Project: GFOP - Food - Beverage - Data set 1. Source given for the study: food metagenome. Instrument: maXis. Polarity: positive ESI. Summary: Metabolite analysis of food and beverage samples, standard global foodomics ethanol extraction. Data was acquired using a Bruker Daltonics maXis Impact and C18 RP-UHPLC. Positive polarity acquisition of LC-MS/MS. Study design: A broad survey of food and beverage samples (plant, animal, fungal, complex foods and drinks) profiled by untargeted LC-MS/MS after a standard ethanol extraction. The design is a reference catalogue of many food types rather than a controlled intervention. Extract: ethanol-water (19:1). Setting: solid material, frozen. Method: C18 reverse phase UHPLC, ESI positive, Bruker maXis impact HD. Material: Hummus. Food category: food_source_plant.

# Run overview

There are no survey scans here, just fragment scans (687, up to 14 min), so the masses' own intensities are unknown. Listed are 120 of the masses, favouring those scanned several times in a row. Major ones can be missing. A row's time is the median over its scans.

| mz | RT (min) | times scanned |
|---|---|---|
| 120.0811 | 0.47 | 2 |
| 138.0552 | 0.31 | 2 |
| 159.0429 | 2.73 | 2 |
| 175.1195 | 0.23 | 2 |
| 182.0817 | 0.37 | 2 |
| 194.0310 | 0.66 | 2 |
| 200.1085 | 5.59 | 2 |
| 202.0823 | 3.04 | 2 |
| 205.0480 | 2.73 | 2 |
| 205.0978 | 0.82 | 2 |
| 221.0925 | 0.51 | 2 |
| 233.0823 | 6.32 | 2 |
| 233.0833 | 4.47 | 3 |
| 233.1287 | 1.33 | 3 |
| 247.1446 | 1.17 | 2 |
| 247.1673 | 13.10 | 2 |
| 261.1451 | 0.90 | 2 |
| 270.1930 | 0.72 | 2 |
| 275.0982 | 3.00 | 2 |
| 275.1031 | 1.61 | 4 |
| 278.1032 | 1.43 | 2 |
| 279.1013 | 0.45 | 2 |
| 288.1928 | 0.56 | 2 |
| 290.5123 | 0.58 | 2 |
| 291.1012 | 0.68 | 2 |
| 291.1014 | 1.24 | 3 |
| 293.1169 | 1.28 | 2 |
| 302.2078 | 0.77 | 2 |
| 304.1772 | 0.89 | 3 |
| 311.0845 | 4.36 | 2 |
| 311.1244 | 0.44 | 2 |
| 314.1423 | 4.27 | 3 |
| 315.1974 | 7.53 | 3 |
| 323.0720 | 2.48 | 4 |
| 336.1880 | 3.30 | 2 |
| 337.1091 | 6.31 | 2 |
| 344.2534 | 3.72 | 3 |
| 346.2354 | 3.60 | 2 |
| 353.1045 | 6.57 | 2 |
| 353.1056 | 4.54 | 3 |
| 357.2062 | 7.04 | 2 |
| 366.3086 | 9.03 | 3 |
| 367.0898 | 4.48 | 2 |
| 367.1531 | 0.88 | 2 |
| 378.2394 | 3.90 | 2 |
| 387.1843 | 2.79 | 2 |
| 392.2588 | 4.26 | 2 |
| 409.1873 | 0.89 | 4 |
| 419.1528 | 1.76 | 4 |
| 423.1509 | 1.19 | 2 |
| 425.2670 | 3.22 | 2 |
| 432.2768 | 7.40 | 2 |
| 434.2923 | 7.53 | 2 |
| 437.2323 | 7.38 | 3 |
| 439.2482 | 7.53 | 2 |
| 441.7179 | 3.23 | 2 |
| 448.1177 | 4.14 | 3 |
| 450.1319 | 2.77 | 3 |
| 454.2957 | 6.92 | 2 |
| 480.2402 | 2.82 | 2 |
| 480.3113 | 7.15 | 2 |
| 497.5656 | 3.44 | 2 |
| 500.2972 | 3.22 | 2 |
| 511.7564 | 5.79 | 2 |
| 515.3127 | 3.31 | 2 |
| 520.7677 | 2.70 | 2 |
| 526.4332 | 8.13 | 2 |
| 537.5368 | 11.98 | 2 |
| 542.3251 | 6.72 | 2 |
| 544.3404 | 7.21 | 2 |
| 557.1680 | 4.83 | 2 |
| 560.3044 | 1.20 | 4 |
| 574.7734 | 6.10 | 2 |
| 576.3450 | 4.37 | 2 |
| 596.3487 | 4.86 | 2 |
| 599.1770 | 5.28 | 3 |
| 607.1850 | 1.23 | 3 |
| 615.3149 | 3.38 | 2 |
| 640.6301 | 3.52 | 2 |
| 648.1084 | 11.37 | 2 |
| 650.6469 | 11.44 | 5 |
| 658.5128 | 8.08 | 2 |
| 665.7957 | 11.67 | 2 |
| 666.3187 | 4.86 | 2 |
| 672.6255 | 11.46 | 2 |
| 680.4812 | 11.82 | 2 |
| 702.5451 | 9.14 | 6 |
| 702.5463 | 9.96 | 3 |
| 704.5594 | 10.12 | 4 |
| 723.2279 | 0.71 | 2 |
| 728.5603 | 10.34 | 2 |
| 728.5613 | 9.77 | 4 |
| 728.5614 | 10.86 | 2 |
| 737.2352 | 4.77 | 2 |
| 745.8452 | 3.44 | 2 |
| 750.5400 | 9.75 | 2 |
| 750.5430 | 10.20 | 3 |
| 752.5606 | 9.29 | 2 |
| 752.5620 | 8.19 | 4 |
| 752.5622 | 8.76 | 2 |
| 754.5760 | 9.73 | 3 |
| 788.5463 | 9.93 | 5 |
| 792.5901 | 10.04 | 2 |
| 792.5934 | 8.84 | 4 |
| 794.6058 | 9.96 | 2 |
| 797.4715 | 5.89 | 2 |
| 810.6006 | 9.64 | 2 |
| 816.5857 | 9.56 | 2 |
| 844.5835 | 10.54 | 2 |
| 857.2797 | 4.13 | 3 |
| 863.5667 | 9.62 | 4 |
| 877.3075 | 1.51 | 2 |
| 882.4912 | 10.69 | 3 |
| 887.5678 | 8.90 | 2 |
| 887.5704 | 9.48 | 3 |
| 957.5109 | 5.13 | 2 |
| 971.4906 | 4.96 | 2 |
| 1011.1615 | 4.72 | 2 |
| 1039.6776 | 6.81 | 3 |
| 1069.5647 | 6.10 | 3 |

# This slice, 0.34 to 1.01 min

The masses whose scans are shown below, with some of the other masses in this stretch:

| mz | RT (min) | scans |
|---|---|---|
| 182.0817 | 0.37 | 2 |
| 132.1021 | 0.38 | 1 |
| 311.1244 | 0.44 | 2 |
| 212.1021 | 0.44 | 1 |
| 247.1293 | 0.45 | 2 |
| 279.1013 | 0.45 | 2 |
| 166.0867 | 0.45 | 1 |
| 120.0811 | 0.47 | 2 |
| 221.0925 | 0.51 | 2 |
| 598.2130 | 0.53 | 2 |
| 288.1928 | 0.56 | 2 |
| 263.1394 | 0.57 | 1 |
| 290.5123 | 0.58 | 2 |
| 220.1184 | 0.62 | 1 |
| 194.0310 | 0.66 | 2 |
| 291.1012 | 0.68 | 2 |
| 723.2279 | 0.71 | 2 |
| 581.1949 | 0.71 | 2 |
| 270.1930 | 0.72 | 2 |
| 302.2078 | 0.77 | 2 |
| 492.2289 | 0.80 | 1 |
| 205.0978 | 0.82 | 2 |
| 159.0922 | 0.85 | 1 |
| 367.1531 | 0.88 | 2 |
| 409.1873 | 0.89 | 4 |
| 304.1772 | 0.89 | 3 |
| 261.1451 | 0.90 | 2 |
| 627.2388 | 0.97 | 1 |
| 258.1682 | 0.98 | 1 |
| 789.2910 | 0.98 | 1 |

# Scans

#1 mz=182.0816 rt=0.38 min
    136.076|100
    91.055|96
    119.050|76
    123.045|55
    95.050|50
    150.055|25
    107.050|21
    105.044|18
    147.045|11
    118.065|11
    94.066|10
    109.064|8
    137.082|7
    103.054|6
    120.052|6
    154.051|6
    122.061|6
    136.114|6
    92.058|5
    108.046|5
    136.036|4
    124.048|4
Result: [M+H]+ of Tyrosine (C9H11NO3); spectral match. NC(Cc1ccc(O)cc1)C(=O)O. Compound class: Organic acids and derivatives / Carboxylic acids and derivatives.
Peak assignments: m/z 91.055 C7H7+ benzyl/tropylium | m/z 95.050 C6H7O+ from *c1ccc(O)cc1 | m/z 103.054 C8H7+ (CH5NO3 lost) | m/z 107.050 C7H7O+ hydroxybenzyl | m/z 109.064 C7H9O+ from *Cc1ccc(O)cc1 | m/z 118.065 C8H8N+ (CH2O2 + H2O lost) | m/z 119.050 C8H7O+ (CH5NO2 lost) | m/z 123.045 C7H7O2+ (C2H5NO lost) | m/z 136.076 C8H10NO+ tyrosine immonium | m/z 147.045 C9H7O2+ (H2O + NH3 lost)

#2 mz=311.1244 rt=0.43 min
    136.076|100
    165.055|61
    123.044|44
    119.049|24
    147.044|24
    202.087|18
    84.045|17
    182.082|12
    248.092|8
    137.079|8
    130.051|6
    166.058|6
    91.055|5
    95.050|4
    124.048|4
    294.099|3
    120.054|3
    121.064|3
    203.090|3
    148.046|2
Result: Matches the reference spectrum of Glutamyltyrosine. Formula C14H18N2O6, ion [M+H]+, structure NC(CCC(=O)NC(Cc1ccc(O)cc1)C(=O)O)C(=O)O. (Organic acids and derivatives > Carboxylic acids and derivatives).
Peak assignments: m/z 84.045 C4H6NO+ | m/z 91.055 C7H7+ benzyl/tropylium | m/z 95.050 C6H7O+ from *c1ccc(O)cc1 | m/z 119.049 C8H7O+ | m/z 123.044 C7H7O2+ | m/z 130.051 C5H8NO3+ from *C(=O)CCC(N)C(=O)O | m/z 136.076 C8H10NO+ tyrosine immonium | m/z 147.044 C9H7O2+ | m/z 165.055 C9H9O3+ from *C(Cc1ccc(O)cc1)C(=O)O | m/z 182.082 C9H12NO3+ from *NC(Cc1ccc(O)cc1)C(=O)O | m/z 202.087 C12H12NO2+ | m/z 248.092 C13H14NO4+ (CH5NO2 lost) | m/z 294.099 C14H16NO6+ (NH3 lost)

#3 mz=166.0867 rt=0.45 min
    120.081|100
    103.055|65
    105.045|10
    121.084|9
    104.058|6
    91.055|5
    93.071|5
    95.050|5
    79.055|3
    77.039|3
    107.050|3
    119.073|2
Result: Putatively Phenylalanine (C9H11NO2, [M+H]+): NC(Cc1ccccc1)C(=O)O. Belongs to Carboxylic acids and derivatives.
Peak assignments: m/z 79.055 C6H7+ from *c1ccccc1 | m/z 91.055 C7H7+ benzyl/tropylium | m/z 93.071 C7H9+ from *Cc1ccccc1 | m/z 95.050 C6H7O+ (C3H5NO lost) | m/z 103.055 C8H7+ (CH5NO2 lost) | m/z 120.081 C8H10N+ phenylalanine immonium

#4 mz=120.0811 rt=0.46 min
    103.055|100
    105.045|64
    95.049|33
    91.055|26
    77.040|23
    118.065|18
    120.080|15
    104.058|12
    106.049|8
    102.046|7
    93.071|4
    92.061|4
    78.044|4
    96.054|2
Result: Ion formula C8H10N+; adduct and structure open. May be an in-source fragment.
Peak assignments: m/z 77.040 C6H5+ (C2H5N lost) | m/z 91.055 C7H7+ (CH3N lost) | m/z 93.071 C7H9+ (HCN lost) | m/z 103.055 C8H7+ (NH3 lost) | m/z 120.080 precursor

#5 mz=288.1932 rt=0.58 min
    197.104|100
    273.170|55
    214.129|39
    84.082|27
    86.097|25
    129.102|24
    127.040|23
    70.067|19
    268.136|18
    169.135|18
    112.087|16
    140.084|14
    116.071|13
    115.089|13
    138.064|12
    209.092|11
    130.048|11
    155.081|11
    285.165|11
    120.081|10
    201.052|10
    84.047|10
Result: Likely formula C13H25N3O4 ([M+H]+, ion C13H26N3O4+). A better scan would help confirm this.
Peak assignments: m/z 70.067 C4H8N+ | m/z 84.082 C5H10N+ | m/z 86.097 C5H12N+ | m/z 112.087 C5H10N3+ | m/z 116.071 C5H10NO2+ | m/z 120.081 C8H10N+ | m/z 127.040 C6H7O3+ | m/z 129.102 C6H13N2O+ | m/z 155.081 C7H11N2O2+ | m/z 169.135 C9H17N2O+

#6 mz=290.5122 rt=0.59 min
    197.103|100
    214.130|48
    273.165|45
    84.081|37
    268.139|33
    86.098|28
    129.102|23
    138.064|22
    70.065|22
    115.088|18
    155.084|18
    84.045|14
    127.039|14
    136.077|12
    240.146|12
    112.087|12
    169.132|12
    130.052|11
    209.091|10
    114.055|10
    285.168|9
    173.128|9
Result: By mass alone: 86.098 C5H12N+, 84.081 C5H10N+, 84.045 C4H6NO+, 70.065 C4H8N+. Often a marker: 86.098 (leucine or isoleucine immonium), 84.081 (lysine or pipecolate immonium), 70.065 (proline immonium); isomers are possible.

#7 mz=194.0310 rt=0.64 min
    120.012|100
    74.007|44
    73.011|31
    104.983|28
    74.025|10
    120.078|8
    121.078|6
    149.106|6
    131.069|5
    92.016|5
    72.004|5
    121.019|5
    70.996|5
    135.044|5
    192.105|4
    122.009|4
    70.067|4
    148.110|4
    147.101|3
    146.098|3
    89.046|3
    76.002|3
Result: [M+H]+ of C6H11NO2S2; best candidate, uncertain: s-allylmercaptocysteine, C=CCSSCC(N)C(=O)O. Likely class: Carboxylic acids and derivatives.
Candidates for C6H11NO2S2 [M+H]+, with the chance of each: s-allylmercaptocysteine, C=CCSSCC(N)C(=O)O, p=52% | C=C(C)SSCC(N)C(=O)O (in silico), p=4% | C=CCSSNC(C)C(=O)O (in silico), p=3% | something else, p=41%
Peak assignments: m/z 70.067 C4H8N+ | m/z 70.996 C3H3S+ | m/z 73.011 C3H5S+ | m/z 74.007 C2H4NS+ | m/z 74.025 C2H4NO2+ | m/z 92.016 C2H6NOS+ | m/z 104.983 C3H5S2+ (C3H7NO2 lost) | m/z 120.012 C3H6NO2S+ (C3H6S lost) | m/z 122.009 C3H8NS2+ (C3H4O2 lost)

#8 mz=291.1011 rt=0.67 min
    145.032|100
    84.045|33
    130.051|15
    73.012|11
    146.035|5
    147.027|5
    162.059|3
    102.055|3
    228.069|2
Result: [M+H]+, C11H18N2O5S, C=CCSCC(NC(=O)CCC(N)C(=O)O)C(=O)O, Glutamyl-S-allylcysteine [level 2]. Compound class: Carboxylic acids and derivatives.
Peak assignments: m/z 73.012 C3H5S+ | m/z 84.045 C4H6NO+ | m/z 130.051 C5H8NO3+ from *C(=O)CCC(N)C(=O)O | m/z 145.032 C6H9O2S+ from *C(CSCC=C)C(=O)O | m/z 162.059 C6H12NO2S+ from *NC(CSCC=C)C(=O)O | m/z 228.069 C10H14NO3S+ (CH5NO2 lost)

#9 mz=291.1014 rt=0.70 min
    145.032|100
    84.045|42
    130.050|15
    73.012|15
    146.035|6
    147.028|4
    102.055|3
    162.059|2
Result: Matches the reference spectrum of Glutamyl-S-allylcysteine. Formula C11H18N2O5S, ion [M+H]+, structure C=CCSCC(NC(=O)CCC(N)C(=O)O)C(=O)O. Stereochemistry is not determined. Belongs to Organic acids and derivatives / Carboxylic acids and derivatives.
Peak assignments: m/z 73.012 C3H5S+ | m/z 84.045 C4H6NO+ | m/z 130.050 C5H8NO3+ from *C(=O)CCC(N)C(=O)O | m/z 145.032 C6H9O2S+ from *C(CSCC=C)C(=O)O | m/z 162.059 C6H12NO2S+ from *NC(CSCC=C)C(=O)O

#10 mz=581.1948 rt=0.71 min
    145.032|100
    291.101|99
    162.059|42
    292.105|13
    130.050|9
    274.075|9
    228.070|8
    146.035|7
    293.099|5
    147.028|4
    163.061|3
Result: Elutes with scan 8, and together they fit one molecule, C11H18N2O5S, as [M+H]+ there and [2M+H]+ here. That would make the ion C22H37N4O10S2+.
Peak assignments: m/z 130.050 C5H8NO3+ | m/z 145.032 C6H9O2S+ | m/z 162.059 C6H12NO2S+ | m/z 228.070 C10H14NO3S+

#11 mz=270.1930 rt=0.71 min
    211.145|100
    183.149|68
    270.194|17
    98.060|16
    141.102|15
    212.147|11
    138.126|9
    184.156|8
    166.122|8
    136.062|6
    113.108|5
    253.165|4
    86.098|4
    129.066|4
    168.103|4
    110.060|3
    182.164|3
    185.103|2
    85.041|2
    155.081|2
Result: Likely formula C12H23N5O2 ([M+H]+, ion C12H24N5O2+). Likely class: Carboxylic acids and derivatives.
Candidates for C12H23N5O2 [M+H]+, with the chance of each: cyclo(L-Leu-Arg), CC(C)CC1NC(=O)C(CCCNC(=N)N)NC1=O, p=44% | CCC(C)C1NC(=O)C(CCCNC(=N)N)NC1=O (in silico), p=7% | something else, p=49%
Peak assignments: m/z 86.098 C5H12N+ | m/z 98.060 C5H8NO+ | m/z 113.108 C6H13N2+ | m/z 129.066 C5H9N2O2+ | m/z 136.062 C5H6N5+ | m/z 141.102 C7H13N2O+ | m/z 166.122 C10H16NO+ | m/z 183.149 C10H19N2O+ (C2H5N3O lost) | m/z 184.156 C8H18N5+ (C4H6O2 lost) | m/z 211.145 C11H19N2O2+ (CH5N3 lost) | m/z 253.165 C12H21N4O2+ (NH3 lost) | m/z 270.194 precursor

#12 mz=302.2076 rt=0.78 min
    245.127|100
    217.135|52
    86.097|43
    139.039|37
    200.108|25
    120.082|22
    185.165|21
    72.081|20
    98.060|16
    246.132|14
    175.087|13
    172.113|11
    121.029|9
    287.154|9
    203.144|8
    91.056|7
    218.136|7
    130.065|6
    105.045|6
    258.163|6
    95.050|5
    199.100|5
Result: Tentative composition C14H28N3O4+.
Peak assignments: m/z 72.081 C4H10N+ | m/z 86.097 C5H12N+ | m/z 95.050 C6H7O+ | m/z 98.060 C5H8NO+ | m/z 105.045 C6H5N2+ | m/z 120.082 C8H10N+ | m/z 121.029 C7H5O2+ | m/z 130.065 C9H8N+ | m/z 139.039 C7H7O3+ | m/z 172.113 C12H14N+ | m/z 185.165 C10H21N2O+ | m/z 217.135 C13H17N2O+

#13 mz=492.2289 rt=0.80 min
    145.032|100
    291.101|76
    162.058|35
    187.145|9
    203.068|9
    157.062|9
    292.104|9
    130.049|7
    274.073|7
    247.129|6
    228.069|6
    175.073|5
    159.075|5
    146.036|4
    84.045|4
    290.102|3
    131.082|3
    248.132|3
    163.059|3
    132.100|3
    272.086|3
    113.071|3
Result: Tentative composition C19H34N5O10+. The call may need more than this one scan. Some main peaks are unassigned, so the spectrum may be mixed.

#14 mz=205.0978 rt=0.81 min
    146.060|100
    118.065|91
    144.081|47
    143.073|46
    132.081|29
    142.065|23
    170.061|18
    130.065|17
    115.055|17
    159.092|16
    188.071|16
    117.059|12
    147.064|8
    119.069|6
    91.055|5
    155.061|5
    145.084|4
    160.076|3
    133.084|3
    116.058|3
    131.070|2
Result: Tryptophan, C11H12N2O2, [M+H]+, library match (level 2). SMILES NC(Cc1c[nH]c2ccccc12)C(=O)O. Compound class: Organoheterocyclic compounds > Indoles and derivatives.
Peak assignments: m/z 91.055 C7H7+ | m/z 115.055 C9H7+ (C2H6N2O2 lost) | m/z 118.065 C8H8N+ from *c1c[nH]c2ccccc12 | m/z 130.065 C9H8N+ indolylmethyl (quinolinium) | m/z 132.081 C9H10N+ from *Cc1c[nH]c2ccccc12 | m/z 142.065 C10H8N+ (CH5NO2 lost) | m/z 144.081 C10H10N+ (CH3NO2 lost) | m/z 146.060 C9H8NO+ (C2H5NO lost) | m/z 159.092 C10H11N2+ tryptophan immonium | m/z 170.061 C11H8NO+ (H2O + NH3 lost) | m/z 188.071 C11H10NO2+ (NH3 lost)

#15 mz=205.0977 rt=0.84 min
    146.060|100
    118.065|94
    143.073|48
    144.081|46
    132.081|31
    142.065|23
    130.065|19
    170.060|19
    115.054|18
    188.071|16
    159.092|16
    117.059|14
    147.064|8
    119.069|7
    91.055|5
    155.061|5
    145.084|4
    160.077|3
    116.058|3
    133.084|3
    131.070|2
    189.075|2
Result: [M+H]+, C11H12N2O2, NC(Cc1c[nH]c2ccccc12)C(=O)O, Tryptophan [level 2]. Belongs to Organoheterocyclic compounds / Indoles and derivatives.
Peak assignments: m/z 91.055 C7H7+ | m/z 115.054 C9H7+ (C2H6N2O2 lost) | m/z 118.065 C8H8N+ from *c1c[nH]c2ccccc12 | m/z 130.065 C9H8N+ indolylmethyl (quinolinium) | m/z 132.081 C9H10N+ from *Cc1c[nH]c2ccccc12 | m/z 142.065 C10H8N+ (CH5NO2 lost) | m/z 144.081 C10H10N+ (CH3NO2 lost) | m/z 146.060 C9H8NO+ (C2H5NO lost) | m/z 159.092 C10H11N2+ tryptophan immonium | m/z 170.060 C11H8NO+ (H2O + NH3 lost) | m/z 188.071 C11H10NO2+ (NH3 lost)

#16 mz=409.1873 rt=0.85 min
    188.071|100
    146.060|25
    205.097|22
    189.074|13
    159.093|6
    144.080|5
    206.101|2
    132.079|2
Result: Elutes with scan 14, and together they fit one molecule, C11H12N2O2, as [M+H]+ there and [2M+H]+ here. So this ion is probably C22H25N4O4+.
Peak assignments: m/z 144.080 C10H10N+ | m/z 146.060 C9H8NO+ | m/z 159.093 C10H11N2+ | m/z 188.071 C11H10NO2+ | m/z 205.097 C11H13N2O2+

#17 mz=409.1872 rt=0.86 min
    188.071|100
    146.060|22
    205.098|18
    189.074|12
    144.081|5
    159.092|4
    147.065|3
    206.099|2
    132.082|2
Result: Elutes with scan 14, and the two masses fit one molecule, C11H12N2O2, as [M+H]+ there and [2M+H]+ here. So this ion is probably C22H25N4O4+.
Peak assignments: m/z 144.081 C10H10N+ | m/z 146.060 C9H8NO+ | m/z 159.092 C10H11N2+ | m/z 188.071 C11H10NO2+ | m/z 205.098 C11H13N2O2+

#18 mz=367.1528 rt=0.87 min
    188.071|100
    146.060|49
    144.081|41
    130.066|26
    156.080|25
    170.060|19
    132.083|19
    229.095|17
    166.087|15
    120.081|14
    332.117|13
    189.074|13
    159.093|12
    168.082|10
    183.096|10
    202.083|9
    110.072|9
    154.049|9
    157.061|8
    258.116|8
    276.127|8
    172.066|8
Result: Level 3: C17H22N2O7 | [M+H]+ | 1-beta-D-Glucopyranosyl-L-tryptophan or isomer | NC(Cc1cn(C2OC(CO)C(O)C(O)C2O)c2ccccc12)C(=O)O. (Nucleosides, nucleotides, and analogues / Nucleoside and nucleotide analogues).
Peak assignments: m/z 130.066 C9H8N+ | m/z 132.083 C9H10N+ | m/z 144.081 C10H10N+ | m/z 146.060 C9H8NO+ | m/z 154.049 C7H8NO3+ | m/z 156.080 C11H10N+ | m/z 159.093 C10H11N2+ | m/z 168.082 C12H10N+ | m/z 170.060 C11H8NO+ | m/z 188.071 C11H10NO2+

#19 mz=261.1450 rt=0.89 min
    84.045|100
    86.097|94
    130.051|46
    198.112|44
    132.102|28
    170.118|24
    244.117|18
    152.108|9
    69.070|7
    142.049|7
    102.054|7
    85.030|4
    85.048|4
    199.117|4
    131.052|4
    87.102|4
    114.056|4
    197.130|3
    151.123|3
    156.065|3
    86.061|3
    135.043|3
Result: [M+H]+ of C11H20N2O5: gamma-Glutamylleucine, CC(C)CC(NC(=O)CCC(N)C(=O)O)C(=O)O, or an isomer much like it. Likely class: Carboxylic acids and derivatives.
Candidates for C11H20N2O5 [M+H]+, with the chance of each: gamma-Glutamylleucine, CC(C)CC(NC(=O)CCC(N)C(=O)O)C(=O)O, p=47% | gamma-Glu-Ile, CCC(C)C(NC(=O)CCC(N)C(=O)O)C(=O)O, p=5% | CC(C)CC(NC(CCC(N)=O)C(=O)O)C(=O)O, p=4% | Glu-Leu, CC(C)CC(NC(=O)C(N)CCC(=O)O)C(=O)O, p=3% | something else, p=41%
Peak assignments: m/z 69.070 C5H9+ | m/z 84.045 C4H6NO+ | m/z 85.030 C4H5O2+ | m/z 86.097 C5H12N+ | m/z 102.054 C4H8NO2+ | m/z 130.051 C5H8NO3+ | m/z 132.102 C6H14NO2+ | m/z 142.049 C6H8NO3+ | m/z 152.108 C9H14NO+ | m/z 170.118 C9H16NO2+ (C2H5NO3 lost) | m/z 198.112 C10H16NO3+ (CH5NO2 lost) | m/z 244.117 C11H18NO5+ (NH3 lost)

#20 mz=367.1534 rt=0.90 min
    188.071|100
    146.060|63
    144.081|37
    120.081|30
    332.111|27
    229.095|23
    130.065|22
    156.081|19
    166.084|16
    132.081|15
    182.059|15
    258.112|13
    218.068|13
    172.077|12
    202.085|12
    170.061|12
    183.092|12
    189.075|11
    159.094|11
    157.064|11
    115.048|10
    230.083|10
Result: Level 3: C17H22N2O7 | [M+H]+ | 1-beta-D-Glucopyranosyl-L-tryptophan or isomer | NC(Cc1cn(C2OC(CO)C(O)C(O)C2O)c2ccccc12)C(=O)O. Compound class: Nucleoside and nucleotide analogues.
Peak assignments: m/z 130.065 C9H8N+ | m/z 132.081 C9H10N+ | m/z 144.081 C10H10N+ | m/z 146.060 C9H8NO+ | m/z 156.081 C11H10N+ | m/z 170.061 C11H8NO+ | m/z 183.092 C12H11N2+ | m/z 188.071 C11H10NO2+ | m/z 202.085 C12H12NO2+ | m/z 218.068 C8H12NO6+ | m/z 230.083 C13H12NO3+ | m/z 258.112 C15H16NO3+ | m/z 332.111 C17H18NO6+ (H2O + NH3 lost)

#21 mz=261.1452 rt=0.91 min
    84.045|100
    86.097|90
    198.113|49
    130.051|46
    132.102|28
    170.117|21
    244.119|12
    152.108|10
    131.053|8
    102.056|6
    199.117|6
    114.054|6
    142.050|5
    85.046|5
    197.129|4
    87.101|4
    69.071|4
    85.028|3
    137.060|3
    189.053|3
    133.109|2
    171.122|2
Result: C11H20N2O5, seen as [M+H]+. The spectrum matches gamma-Glutamylleucine, CC(C)CC(NC(=O)CCC(N)C(=O)O)C(=O)O (MSI level 2). Regioisomers cannot be ruled out by MS2. Belongs to Carboxylic acids and derivatives.
Peak assignments: m/z 84.045 C4H6NO+ | m/z 86.097 C5H12N+ | m/z 114.054 C5H8NO2+ | m/z 130.051 C5H8NO3+ | m/z 132.102 C6H14NO2+ | m/z 142.050 C6H8NO3+ | m/z 152.108 C9H14NO+ | m/z 170.117 C9H16NO2+ (C2H5NO3 lost) | m/z 197.129 C10H17N2O2+ (CH2O2 + H2O lost) | m/z 198.113 C10H16NO3+ (CH5NO2 lost)

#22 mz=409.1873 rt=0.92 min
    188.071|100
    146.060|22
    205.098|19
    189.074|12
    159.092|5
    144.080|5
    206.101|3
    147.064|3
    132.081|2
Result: Comes out with scan 14, and the two masses fit one molecule, C11H12N2O2, as [M+H]+ there and [2M+H]+ here. The ion is then C22H25N4O4+.
Peak assignments: m/z 144.080 C10H10N+ | m/z 146.060 C9H8NO+ | m/z 159.092 C10H11N2+ | m/z 188.071 C11H10NO2+ | m/z 205.098 C11H13N2O2+

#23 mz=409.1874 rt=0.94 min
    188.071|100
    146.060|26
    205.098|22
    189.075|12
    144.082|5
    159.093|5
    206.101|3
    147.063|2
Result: Appears at about the same time as scan 14, and the two masses fit one molecule, C11H12N2O2, as [M+H]+ there and [2M+H]+ here. That would make the ion C22H25N4O4+.
Peak assignments: m/z 144.082 C10H10N+ | m/z 146.060 C9H8NO+ | m/z 159.093 C10H11N2+ | m/z 188.071 C11H10NO2+ | m/z 205.098 C11H13N2O2+

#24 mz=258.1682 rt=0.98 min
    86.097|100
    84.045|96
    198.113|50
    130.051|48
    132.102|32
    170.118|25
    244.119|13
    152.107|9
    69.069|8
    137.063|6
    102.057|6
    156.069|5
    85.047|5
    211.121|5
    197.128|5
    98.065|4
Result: By mass alone: 86.097 C5H12N+, 69.069 C5H9+. Often a marker: 86.097 (leucine or isoleucine immonium); isomers are possible. Ranked ion formulas (unconfirmed): C13H24NO4+ 0.31.

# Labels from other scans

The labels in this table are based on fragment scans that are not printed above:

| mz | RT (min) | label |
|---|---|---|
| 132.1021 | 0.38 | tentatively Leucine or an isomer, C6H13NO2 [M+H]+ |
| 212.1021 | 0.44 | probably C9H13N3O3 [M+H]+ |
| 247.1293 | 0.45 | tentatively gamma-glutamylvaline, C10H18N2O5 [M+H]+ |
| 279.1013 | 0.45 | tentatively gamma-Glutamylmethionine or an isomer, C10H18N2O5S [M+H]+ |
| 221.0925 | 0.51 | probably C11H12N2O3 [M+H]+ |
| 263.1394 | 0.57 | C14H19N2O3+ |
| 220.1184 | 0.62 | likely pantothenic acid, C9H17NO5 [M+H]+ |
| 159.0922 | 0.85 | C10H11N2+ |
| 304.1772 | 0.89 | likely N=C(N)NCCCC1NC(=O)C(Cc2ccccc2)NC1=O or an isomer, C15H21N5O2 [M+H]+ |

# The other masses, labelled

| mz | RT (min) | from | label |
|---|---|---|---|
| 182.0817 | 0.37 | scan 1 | putatively Tyrosine, C9H11NO3 [M+H]+ |
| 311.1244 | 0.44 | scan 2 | putatively Glutamyltyrosine, C14H18N2O6 [M+H]+ |
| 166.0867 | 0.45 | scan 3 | putatively Phenylalanine, C9H11NO2 [M+H]+ |
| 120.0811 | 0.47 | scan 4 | C8H10N+ |
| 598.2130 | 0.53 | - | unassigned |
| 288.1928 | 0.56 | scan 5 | probably C13H25N3O4 [M+H]+ |
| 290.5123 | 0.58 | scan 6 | unassigned |
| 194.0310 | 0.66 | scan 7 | tentatively s-allylmercaptocysteine, C6H11NO2S2 [M+H]+ |
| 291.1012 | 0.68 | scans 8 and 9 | putatively Glutamyl-S-allylcysteine, C11H18N2O5S [M+H]+ |
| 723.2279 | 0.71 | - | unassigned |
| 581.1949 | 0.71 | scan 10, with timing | probably [2M+H]+ of the molecule that gives 291.1012 (putatively Glutamyl-S-allylcysteine) |
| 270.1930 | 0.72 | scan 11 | probably C12H23N5O2 [M+H]+ |
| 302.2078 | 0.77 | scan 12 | tentatively C14H28N3O4+ |
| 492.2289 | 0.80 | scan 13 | tentatively C19H34N5O10+ (the spectrum may be mixed) |
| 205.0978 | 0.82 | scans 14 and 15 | putatively Tryptophan, C11H12N2O2 [M+H]+ |
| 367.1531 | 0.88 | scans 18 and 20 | tentatively 1-beta-D-Glucopyranosyl-L-tryptophan or an isomer, C17H22N2O7 [M+H]+ |
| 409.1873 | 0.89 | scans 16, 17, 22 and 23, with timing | probably [2M+H]+ of the molecule that gives 205.0978 (putatively Tryptophan) |
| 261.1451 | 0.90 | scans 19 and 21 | gamma-Glutamylleucine or an isomer, C11H20N2O5 [M+H]+ |
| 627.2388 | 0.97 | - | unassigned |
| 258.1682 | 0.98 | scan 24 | unassigned |
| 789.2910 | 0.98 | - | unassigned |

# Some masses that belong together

- At 0.68 min, 2 masses probably come from one molecule, putatively Glutamyl-S-allylcysteine (C11H18N2O5S): 291.1012 [M+H]+ and 581.1949 [2M+H]+.
- At 0.82 min, 2 masses probably come from one molecule, putatively Tryptophan (C11H12N2O2): 205.0978 [M+H]+ and 409.1873 [2M+H]+.